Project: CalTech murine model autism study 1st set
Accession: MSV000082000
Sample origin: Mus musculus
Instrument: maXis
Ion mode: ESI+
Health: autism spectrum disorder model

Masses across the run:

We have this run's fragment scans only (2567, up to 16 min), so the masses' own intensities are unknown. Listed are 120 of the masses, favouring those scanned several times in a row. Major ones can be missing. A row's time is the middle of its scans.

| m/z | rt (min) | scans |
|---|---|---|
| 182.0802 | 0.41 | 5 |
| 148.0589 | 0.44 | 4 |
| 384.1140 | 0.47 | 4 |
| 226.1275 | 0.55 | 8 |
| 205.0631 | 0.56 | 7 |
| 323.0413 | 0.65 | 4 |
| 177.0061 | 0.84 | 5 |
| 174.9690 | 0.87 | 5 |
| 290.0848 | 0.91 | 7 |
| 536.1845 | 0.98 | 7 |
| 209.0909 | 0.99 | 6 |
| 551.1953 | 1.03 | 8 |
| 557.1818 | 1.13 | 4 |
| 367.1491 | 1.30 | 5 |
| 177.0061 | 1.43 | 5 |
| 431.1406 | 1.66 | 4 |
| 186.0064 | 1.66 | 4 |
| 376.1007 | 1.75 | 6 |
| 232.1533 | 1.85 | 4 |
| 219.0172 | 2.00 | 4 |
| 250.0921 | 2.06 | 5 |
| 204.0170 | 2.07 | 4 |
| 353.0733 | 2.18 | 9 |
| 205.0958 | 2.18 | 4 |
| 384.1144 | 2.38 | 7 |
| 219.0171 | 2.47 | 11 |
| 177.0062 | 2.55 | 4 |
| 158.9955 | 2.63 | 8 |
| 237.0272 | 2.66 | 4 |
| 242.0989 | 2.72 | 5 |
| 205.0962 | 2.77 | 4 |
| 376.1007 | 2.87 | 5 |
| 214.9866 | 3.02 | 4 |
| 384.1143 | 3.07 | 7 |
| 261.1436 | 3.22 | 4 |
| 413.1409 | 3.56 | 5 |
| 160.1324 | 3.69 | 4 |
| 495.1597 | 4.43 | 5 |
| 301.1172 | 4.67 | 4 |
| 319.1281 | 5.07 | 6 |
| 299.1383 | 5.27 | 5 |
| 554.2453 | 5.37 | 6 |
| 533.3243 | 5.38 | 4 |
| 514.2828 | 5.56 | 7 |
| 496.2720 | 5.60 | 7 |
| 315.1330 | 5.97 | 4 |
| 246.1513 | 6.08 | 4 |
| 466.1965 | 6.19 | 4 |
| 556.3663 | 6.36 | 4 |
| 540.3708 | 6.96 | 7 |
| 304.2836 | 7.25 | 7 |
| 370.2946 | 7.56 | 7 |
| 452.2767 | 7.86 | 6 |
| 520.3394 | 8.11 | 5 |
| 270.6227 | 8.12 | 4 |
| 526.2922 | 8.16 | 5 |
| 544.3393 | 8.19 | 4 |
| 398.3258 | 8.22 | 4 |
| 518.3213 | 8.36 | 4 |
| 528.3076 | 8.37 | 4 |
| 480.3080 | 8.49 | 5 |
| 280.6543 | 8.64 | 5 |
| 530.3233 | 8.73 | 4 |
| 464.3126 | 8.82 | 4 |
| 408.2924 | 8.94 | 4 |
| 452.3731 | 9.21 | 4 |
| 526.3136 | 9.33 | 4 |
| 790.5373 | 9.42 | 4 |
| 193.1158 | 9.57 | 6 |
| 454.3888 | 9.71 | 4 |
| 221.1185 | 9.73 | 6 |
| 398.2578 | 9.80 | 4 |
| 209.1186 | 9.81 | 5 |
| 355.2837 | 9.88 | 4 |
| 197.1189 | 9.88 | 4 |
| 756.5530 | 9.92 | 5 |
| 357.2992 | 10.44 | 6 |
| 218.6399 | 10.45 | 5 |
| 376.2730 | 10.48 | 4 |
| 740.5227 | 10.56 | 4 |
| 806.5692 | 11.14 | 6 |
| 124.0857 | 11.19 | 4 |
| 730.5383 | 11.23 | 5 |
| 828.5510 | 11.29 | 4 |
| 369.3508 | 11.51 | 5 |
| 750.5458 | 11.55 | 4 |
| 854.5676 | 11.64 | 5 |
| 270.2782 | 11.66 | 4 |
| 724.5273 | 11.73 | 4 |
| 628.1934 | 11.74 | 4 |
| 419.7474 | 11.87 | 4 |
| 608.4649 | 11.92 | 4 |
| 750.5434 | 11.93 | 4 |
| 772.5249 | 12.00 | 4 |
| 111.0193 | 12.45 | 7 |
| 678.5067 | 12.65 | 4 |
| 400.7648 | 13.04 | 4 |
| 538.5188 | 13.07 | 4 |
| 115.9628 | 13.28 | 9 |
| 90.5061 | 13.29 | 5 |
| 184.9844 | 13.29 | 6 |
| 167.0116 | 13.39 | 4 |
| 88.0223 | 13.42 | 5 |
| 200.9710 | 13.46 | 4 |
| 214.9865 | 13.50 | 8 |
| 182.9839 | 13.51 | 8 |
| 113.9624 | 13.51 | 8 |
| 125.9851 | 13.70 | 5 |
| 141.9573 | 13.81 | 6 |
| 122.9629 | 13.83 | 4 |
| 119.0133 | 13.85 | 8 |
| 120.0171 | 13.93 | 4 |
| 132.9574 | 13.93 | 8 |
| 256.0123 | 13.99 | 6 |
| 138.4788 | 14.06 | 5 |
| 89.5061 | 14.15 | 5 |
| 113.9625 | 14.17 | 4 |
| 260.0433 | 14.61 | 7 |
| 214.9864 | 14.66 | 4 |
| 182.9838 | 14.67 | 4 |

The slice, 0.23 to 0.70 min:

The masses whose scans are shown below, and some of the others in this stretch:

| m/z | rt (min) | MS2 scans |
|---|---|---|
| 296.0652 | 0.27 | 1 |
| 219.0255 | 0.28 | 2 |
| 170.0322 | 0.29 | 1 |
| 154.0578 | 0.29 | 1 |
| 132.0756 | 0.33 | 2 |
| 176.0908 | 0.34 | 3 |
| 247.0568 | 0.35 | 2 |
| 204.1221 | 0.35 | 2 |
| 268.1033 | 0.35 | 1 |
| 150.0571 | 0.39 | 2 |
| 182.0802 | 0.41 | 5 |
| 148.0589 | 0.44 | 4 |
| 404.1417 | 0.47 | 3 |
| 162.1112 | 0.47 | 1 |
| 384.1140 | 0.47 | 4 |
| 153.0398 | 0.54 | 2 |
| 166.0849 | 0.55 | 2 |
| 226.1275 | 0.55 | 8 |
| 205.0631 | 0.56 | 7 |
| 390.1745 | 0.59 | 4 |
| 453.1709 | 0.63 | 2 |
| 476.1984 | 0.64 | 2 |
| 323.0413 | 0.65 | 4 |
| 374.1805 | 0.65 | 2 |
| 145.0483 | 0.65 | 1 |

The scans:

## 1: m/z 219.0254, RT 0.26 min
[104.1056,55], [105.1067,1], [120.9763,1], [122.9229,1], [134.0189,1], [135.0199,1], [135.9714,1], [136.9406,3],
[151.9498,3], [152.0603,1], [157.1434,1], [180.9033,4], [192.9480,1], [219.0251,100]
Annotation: Reads as inorganic or metal-containing ion. A better scan would help confirm this. Confidence 0.77.

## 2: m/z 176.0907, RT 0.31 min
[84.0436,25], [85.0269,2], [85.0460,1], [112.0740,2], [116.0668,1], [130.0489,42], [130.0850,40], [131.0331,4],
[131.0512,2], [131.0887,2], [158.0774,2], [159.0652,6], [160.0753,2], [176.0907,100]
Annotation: [M+H]+ of C7H13NO4, probably Poly(gamma-ethyl L-glutamate), CCOC(=O)CCC(N)C(=O)O. Confidence 0.75.
Structure candidates for C7H13NO4 [M+H]+, most likely first:
  Poly(gamma-ethyl L-glutamate), CCOC(=O)CCC(N)C(=O)O, p=0.75
  other, p=0.25

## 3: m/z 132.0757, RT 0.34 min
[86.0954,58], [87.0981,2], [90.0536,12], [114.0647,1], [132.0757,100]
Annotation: The ion is C4H10N3O2+.

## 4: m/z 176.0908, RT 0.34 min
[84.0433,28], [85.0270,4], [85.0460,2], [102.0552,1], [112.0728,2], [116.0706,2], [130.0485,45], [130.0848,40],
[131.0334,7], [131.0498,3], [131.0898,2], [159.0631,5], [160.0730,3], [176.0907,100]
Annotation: [M+H]+ of C7H13NO4, probably Poly(gamma-ethyl L-glutamate), CCOC(=O)CCC(N)C(=O)O. Confidence 0.76. Likely class: Carboxylic acids and derivatives.
Structure candidates for C7H13NO4 [M+H]+, most likely first:
  Poly(gamma-ethyl L-glutamate), CCOC(=O)CCC(N)C(=O)O, p=0.76
  other, p=0.24

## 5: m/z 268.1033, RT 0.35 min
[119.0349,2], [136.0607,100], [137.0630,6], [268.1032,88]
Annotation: [M+H]+ of C10H13N5O4, probably Adenosine, Nc1ncnc2c1ncn2C1OC(CO)C(O)C1O. Confidence 0.78.
Structure candidates for C10H13N5O4 [M+H]+, most likely first:
  Adenosine, Nc1ncnc2c1ncn2C1OC(CO)C(O)C1O, p=0.78
  other, p=0.22

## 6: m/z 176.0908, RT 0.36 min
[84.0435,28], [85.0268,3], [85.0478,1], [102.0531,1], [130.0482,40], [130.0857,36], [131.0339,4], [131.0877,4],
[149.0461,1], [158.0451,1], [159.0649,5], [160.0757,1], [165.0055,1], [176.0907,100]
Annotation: [M+H]+ of C7H13NO4, probably Poly(gamma-ethyl L-glutamate), CCOC(=O)CCC(N)C(=O)O. Confidence 0.76.
Structure candidates for C7H13NO4 [M+H]+, most likely first:
  Poly(gamma-ethyl L-glutamate), CCOC(=O)CCC(N)C(=O)O, p=0.76
  other, p=0.24

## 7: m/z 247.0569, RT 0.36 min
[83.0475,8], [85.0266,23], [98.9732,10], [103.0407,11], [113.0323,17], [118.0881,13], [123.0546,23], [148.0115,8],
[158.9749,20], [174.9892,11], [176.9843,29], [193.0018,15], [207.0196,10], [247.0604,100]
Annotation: Unknown.

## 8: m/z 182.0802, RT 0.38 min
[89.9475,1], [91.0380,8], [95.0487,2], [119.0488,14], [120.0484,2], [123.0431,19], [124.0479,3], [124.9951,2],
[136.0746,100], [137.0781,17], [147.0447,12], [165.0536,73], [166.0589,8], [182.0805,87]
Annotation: Tyrosine, C9H11NO3, [M+H]+, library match (level 2). SMILES NC(Cc1ccc(O)cc1)C(=O)O Regioisomers cannot be ruled out by MS2.

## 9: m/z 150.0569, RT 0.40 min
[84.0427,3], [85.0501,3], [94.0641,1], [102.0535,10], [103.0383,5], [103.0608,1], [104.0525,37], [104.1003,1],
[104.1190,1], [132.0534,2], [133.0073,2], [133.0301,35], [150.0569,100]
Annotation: [M+H]+ of C5H11NO2S, probably Methionine, CSCCC(N)C(=O)O. Confidence 0.89. Likely class: Carboxylic acids and derivatives.
Structure candidates for C5H11NO2S [M+H]+, most likely first:
  Methionine, CSCCC(N)C(=O)O, p=0.89
  other, p=0.11

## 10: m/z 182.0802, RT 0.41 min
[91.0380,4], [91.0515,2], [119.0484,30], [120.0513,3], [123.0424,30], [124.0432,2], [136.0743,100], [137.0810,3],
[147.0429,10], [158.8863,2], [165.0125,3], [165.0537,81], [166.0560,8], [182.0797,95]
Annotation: Putatively Tyrosine (C9H11NO3, [M+H]+): NC(Cc1ccc(O)cc1)C(=O)O

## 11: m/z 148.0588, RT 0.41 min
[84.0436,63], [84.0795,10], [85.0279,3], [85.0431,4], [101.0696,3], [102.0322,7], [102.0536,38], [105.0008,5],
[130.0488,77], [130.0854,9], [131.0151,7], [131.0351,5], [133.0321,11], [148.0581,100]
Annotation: glutamic acid, NC(CCC(=O)O)C(=O)O; C5H9NO4, [M+H]+. No standard was run. Confidence 0.91.
Structure candidates for C5H9NO4 [M+H]+, most likely first:
  glutamic acid, NC(CCC(=O)O)C(=O)O, p=0.91
  other, p=0.09

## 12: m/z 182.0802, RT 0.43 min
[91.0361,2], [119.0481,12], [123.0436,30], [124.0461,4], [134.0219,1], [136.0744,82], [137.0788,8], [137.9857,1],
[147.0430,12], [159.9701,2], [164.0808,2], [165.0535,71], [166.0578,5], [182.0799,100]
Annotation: Level 2: Tyrosine | C9H11NO3 | [M+H]+ | NC(Cc1ccc(O)cc1)C(=O)O

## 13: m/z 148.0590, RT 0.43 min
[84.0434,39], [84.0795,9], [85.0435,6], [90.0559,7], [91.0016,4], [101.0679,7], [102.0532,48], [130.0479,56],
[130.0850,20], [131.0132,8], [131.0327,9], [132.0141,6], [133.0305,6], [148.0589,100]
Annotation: [M+H]+ of C5H9NO4; best candidate, uncertain: glutamic acid, NC(CCC(=O)O)C(=O)O. A better scan would help confirm this. Confidence 0.69.
Structure candidates for C5H9NO4 [M+H]+, most likely first:
  glutamic acid, NC(CCC(=O)O)C(=O)O, p=0.69
  other, p=0.31

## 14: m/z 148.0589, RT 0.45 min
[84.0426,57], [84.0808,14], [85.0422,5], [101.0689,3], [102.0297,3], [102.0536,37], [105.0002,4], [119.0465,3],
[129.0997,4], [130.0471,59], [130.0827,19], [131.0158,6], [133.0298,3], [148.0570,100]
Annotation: Neutral losses: H2O to 130.0471, CH2O2 to 102.0536, CH2O2 + H2O to 84.0426. Small ions: 102.0536 C4H8NO2+.

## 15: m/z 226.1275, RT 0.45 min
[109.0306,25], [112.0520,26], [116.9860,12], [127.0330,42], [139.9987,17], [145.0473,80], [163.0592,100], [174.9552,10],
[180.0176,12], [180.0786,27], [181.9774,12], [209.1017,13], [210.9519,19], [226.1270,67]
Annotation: Best ion formula, uncertain: C8H20NO6+. Some main peaks are unassigned, so the spectrum may be mixed.

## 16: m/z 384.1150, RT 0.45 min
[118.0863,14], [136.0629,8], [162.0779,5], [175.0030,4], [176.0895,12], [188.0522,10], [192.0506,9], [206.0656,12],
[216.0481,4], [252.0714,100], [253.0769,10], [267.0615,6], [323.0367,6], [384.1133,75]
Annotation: Tentative: S-N6-succinyladenosine (C14H17N5O8, [M+H]+), O1C(CO)C(O)C(O)C1n1cnc2c(NC(CC(=O)O)C(=O)O)ncnc21, or a close isomer.

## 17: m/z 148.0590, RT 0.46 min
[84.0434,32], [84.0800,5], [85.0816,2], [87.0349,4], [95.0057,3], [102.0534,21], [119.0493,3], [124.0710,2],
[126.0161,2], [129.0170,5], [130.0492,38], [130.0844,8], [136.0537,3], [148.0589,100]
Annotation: [M+H]+ of C5H9NO4, probably glutamic acid, NC(CCC(=O)O)C(=O)O. A better scan would help confirm this. Confidence 0.75.
Structure candidates for C5H9NO4 [M+H]+, most likely first:
  glutamic acid, NC(CCC(=O)O)C(=O)O, p=0.75
  other, p=0.25

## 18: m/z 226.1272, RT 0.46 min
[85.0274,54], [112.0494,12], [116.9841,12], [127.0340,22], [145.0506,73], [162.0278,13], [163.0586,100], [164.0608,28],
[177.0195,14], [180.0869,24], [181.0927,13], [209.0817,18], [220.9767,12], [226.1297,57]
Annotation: Not annotated.

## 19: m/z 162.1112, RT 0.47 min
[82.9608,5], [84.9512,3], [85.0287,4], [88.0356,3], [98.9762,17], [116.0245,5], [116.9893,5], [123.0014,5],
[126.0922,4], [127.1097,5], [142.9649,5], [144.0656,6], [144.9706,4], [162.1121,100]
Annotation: Best ion formula, uncertain: C7H16NO3+. A better scan would help confirm this.

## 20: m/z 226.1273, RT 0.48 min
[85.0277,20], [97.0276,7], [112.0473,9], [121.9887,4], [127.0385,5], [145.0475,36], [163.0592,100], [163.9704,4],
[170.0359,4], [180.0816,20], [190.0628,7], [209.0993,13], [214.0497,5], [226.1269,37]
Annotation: Tentatively Eleutheroside C, CCOC1OC(CO)C(O)C(O)C1O or a related isomer (C8H16O6, [M+NH4]+). Confidence 0.63.

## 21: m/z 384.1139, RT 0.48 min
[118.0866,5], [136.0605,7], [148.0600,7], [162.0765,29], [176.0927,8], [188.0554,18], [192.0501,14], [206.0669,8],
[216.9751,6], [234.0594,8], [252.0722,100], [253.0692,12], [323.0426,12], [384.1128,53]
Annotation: C14H17N5O8, [M+H]+: S-N6-succinyladenosine or an isomer (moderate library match). O=C(O)CC(Nc1ncnc2c1ncn2C1OC(CO)C(O)C1O)C(=O)O

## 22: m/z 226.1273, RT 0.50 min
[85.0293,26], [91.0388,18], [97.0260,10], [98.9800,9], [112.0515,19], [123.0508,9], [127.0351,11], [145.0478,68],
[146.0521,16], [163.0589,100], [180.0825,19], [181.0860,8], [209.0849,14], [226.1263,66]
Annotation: Tentatively Eleutheroside C, CCOC1OC(CO)C(O)C(O)C1O or a related isomer (C8H16O6, [M+NH4]+). Confidence 0.67.

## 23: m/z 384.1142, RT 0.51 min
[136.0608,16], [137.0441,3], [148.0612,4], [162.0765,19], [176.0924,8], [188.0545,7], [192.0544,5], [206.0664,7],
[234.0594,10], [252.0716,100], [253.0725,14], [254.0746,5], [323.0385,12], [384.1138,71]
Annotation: Formula C14H17N5O8, ion [M+H]+. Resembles S-N6-succinyladenosine (O=C(O)CC(Nc1ncnc2c1ncn2C1OC(CO)C(O)C1O)C(=O)O) but not peak for peak; possibly an isomer.

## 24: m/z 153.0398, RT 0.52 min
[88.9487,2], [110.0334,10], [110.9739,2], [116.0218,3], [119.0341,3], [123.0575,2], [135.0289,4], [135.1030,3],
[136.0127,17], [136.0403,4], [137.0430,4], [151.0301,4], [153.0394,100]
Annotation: Likely formula C5H4N4O2 ([M+H]+, ion C5H5N4O2+). Confidence 0.92.
Structure candidates for C5H4N4O2 [M+H]+, most likely first:
  Oxypurinol, O=c1nc2[nH][nH]cc-2c(=O)[nH]1, p=0.33
  other, p=0.67

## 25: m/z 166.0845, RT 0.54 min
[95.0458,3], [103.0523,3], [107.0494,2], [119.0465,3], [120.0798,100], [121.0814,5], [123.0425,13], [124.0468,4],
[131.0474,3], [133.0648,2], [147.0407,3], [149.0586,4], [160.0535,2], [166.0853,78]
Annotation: [M+H]+ of C9H11NO2, probably Phenylalanine, NC(Cc1ccccc1)C(=O)O. Confidence 0.89.
Structure candidates for C9H11NO2 [M+H]+, most likely first:
  Phenylalanine, NC(Cc1ccccc1)C(=O)O, p=0.89
  other, p=0.11

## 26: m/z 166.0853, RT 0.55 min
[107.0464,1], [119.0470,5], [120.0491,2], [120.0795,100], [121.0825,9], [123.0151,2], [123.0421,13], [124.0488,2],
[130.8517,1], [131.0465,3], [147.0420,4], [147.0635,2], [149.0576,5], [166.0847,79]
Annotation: [M+H]+ of C9H11NO2, probably Phenylalanine, NC(Cc1ccccc1)C(=O)O. A better scan would help confirm this. Confidence 0.79.
Structure candidates for C9H11NO2 [M+H]+, most likely first:
  Phenylalanine, NC(Cc1ccccc1)C(=O)O, p=0.79
  other, p=0.21

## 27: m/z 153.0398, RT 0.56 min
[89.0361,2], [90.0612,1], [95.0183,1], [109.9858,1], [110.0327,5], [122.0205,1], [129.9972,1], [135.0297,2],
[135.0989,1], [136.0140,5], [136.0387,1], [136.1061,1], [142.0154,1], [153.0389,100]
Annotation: Likely formula C5H4N4O2 ([M+H]+, ion C5H5N4O2+).

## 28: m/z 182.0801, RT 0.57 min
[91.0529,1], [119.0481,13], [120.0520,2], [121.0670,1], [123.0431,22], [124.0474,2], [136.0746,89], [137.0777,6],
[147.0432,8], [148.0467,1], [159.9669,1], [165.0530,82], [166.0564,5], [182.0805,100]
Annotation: C9H11NO3, seen as [M+H]+. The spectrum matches Tyrosine, NC(Cc1ccc(O)cc1)C(=O)O (MSI level 2).

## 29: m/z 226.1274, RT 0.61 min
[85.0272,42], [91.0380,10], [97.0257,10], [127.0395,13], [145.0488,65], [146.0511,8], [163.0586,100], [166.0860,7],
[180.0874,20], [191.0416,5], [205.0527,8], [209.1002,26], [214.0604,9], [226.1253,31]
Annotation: Best ion formula, uncertain: C8H20NO6+. A better scan would help confirm this. Confidence 0.80.
Structure candidates for C8H16O6 [M+NH4]+, most likely first:
  Eleutheroside C, CCOC1OC(CO)C(O)C(O)C1O, p=0.36
  Ethyl alpha-fructofuranoside, CCOC1(CO)OC(CO)C(O)C1O, p=0.04
  other, p=0.60

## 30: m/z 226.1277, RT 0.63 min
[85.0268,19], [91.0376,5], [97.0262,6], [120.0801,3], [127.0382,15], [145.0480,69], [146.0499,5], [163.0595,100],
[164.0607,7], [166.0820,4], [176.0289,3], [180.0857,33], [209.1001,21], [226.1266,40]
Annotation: The ion is C8H20NO6+. Confidence 1.00.

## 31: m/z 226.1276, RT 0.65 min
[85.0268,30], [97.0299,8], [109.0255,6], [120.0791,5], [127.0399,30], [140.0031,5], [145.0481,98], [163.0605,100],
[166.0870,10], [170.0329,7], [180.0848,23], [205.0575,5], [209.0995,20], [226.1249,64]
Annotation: Neutral losses: NH3 to 209.0995, C2H6O to 180.0848.

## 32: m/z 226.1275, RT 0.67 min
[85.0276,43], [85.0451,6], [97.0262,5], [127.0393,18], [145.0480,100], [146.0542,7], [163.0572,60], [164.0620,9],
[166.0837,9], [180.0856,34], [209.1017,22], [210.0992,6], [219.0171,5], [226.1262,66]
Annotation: Best ion formula, uncertain: C8H20NO6+. A better scan would help confirm this. Confidence 0.80.

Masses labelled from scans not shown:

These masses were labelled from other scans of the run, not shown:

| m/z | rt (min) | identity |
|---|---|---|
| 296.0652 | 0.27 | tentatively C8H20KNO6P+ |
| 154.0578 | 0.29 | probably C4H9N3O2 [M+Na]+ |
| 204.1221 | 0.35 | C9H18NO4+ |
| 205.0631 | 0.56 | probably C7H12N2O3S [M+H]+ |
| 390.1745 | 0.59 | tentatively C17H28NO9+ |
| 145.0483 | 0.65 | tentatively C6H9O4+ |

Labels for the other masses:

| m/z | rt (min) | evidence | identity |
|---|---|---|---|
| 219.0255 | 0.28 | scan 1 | probably an inorganic or metal-containing ion |
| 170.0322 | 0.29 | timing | probably [M+K]+ of the molecule that gives 154.0578 (C4H9N3O2) |
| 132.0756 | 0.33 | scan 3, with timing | probably [M+H]+ of the molecule that gives 154.0578 (C4H9N3O2) |
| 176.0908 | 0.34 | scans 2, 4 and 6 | likely Poly(gamma-ethyl L-glutamate), C7H13NO4 [M+H]+ |
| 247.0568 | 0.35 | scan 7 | unknown |
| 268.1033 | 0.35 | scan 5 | likely Adenosine, C10H13N5O4 [M+H]+ |
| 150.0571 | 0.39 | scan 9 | likely Methionine, C5H11NO2S [M+H]+ |
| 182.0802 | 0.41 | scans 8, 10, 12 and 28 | putatively Tyrosine, C9H11NO3 [M+H]+ |
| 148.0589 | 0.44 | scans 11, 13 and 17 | glutamic acid, C5H9NO4 [M+H]+ |
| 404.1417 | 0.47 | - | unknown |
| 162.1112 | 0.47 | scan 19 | tentatively C7H16NO3+ |
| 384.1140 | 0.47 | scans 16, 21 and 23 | tentatively S-N6-succinyladenosine or an isomer, C14H17N5O8 [M+H]+ |
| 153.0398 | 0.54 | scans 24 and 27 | probably C5H4N4O2 [M+H]+ |
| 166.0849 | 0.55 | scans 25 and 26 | likely Phenylalanine, C9H11NO2 [M+H]+ |
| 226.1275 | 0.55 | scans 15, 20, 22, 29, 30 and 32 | tentatively Eleutheroside C or an isomer, C8H16O6 [M+NH4]+ |
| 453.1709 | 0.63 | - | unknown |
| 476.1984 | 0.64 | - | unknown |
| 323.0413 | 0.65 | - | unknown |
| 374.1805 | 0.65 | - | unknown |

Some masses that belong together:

- At 0.29 min, 3 masses probably come from one molecule, C4H9N3O2: 154.0578 [M+Na]+, 132.0756 [M+H]+ and 170.0322 [M+K]+.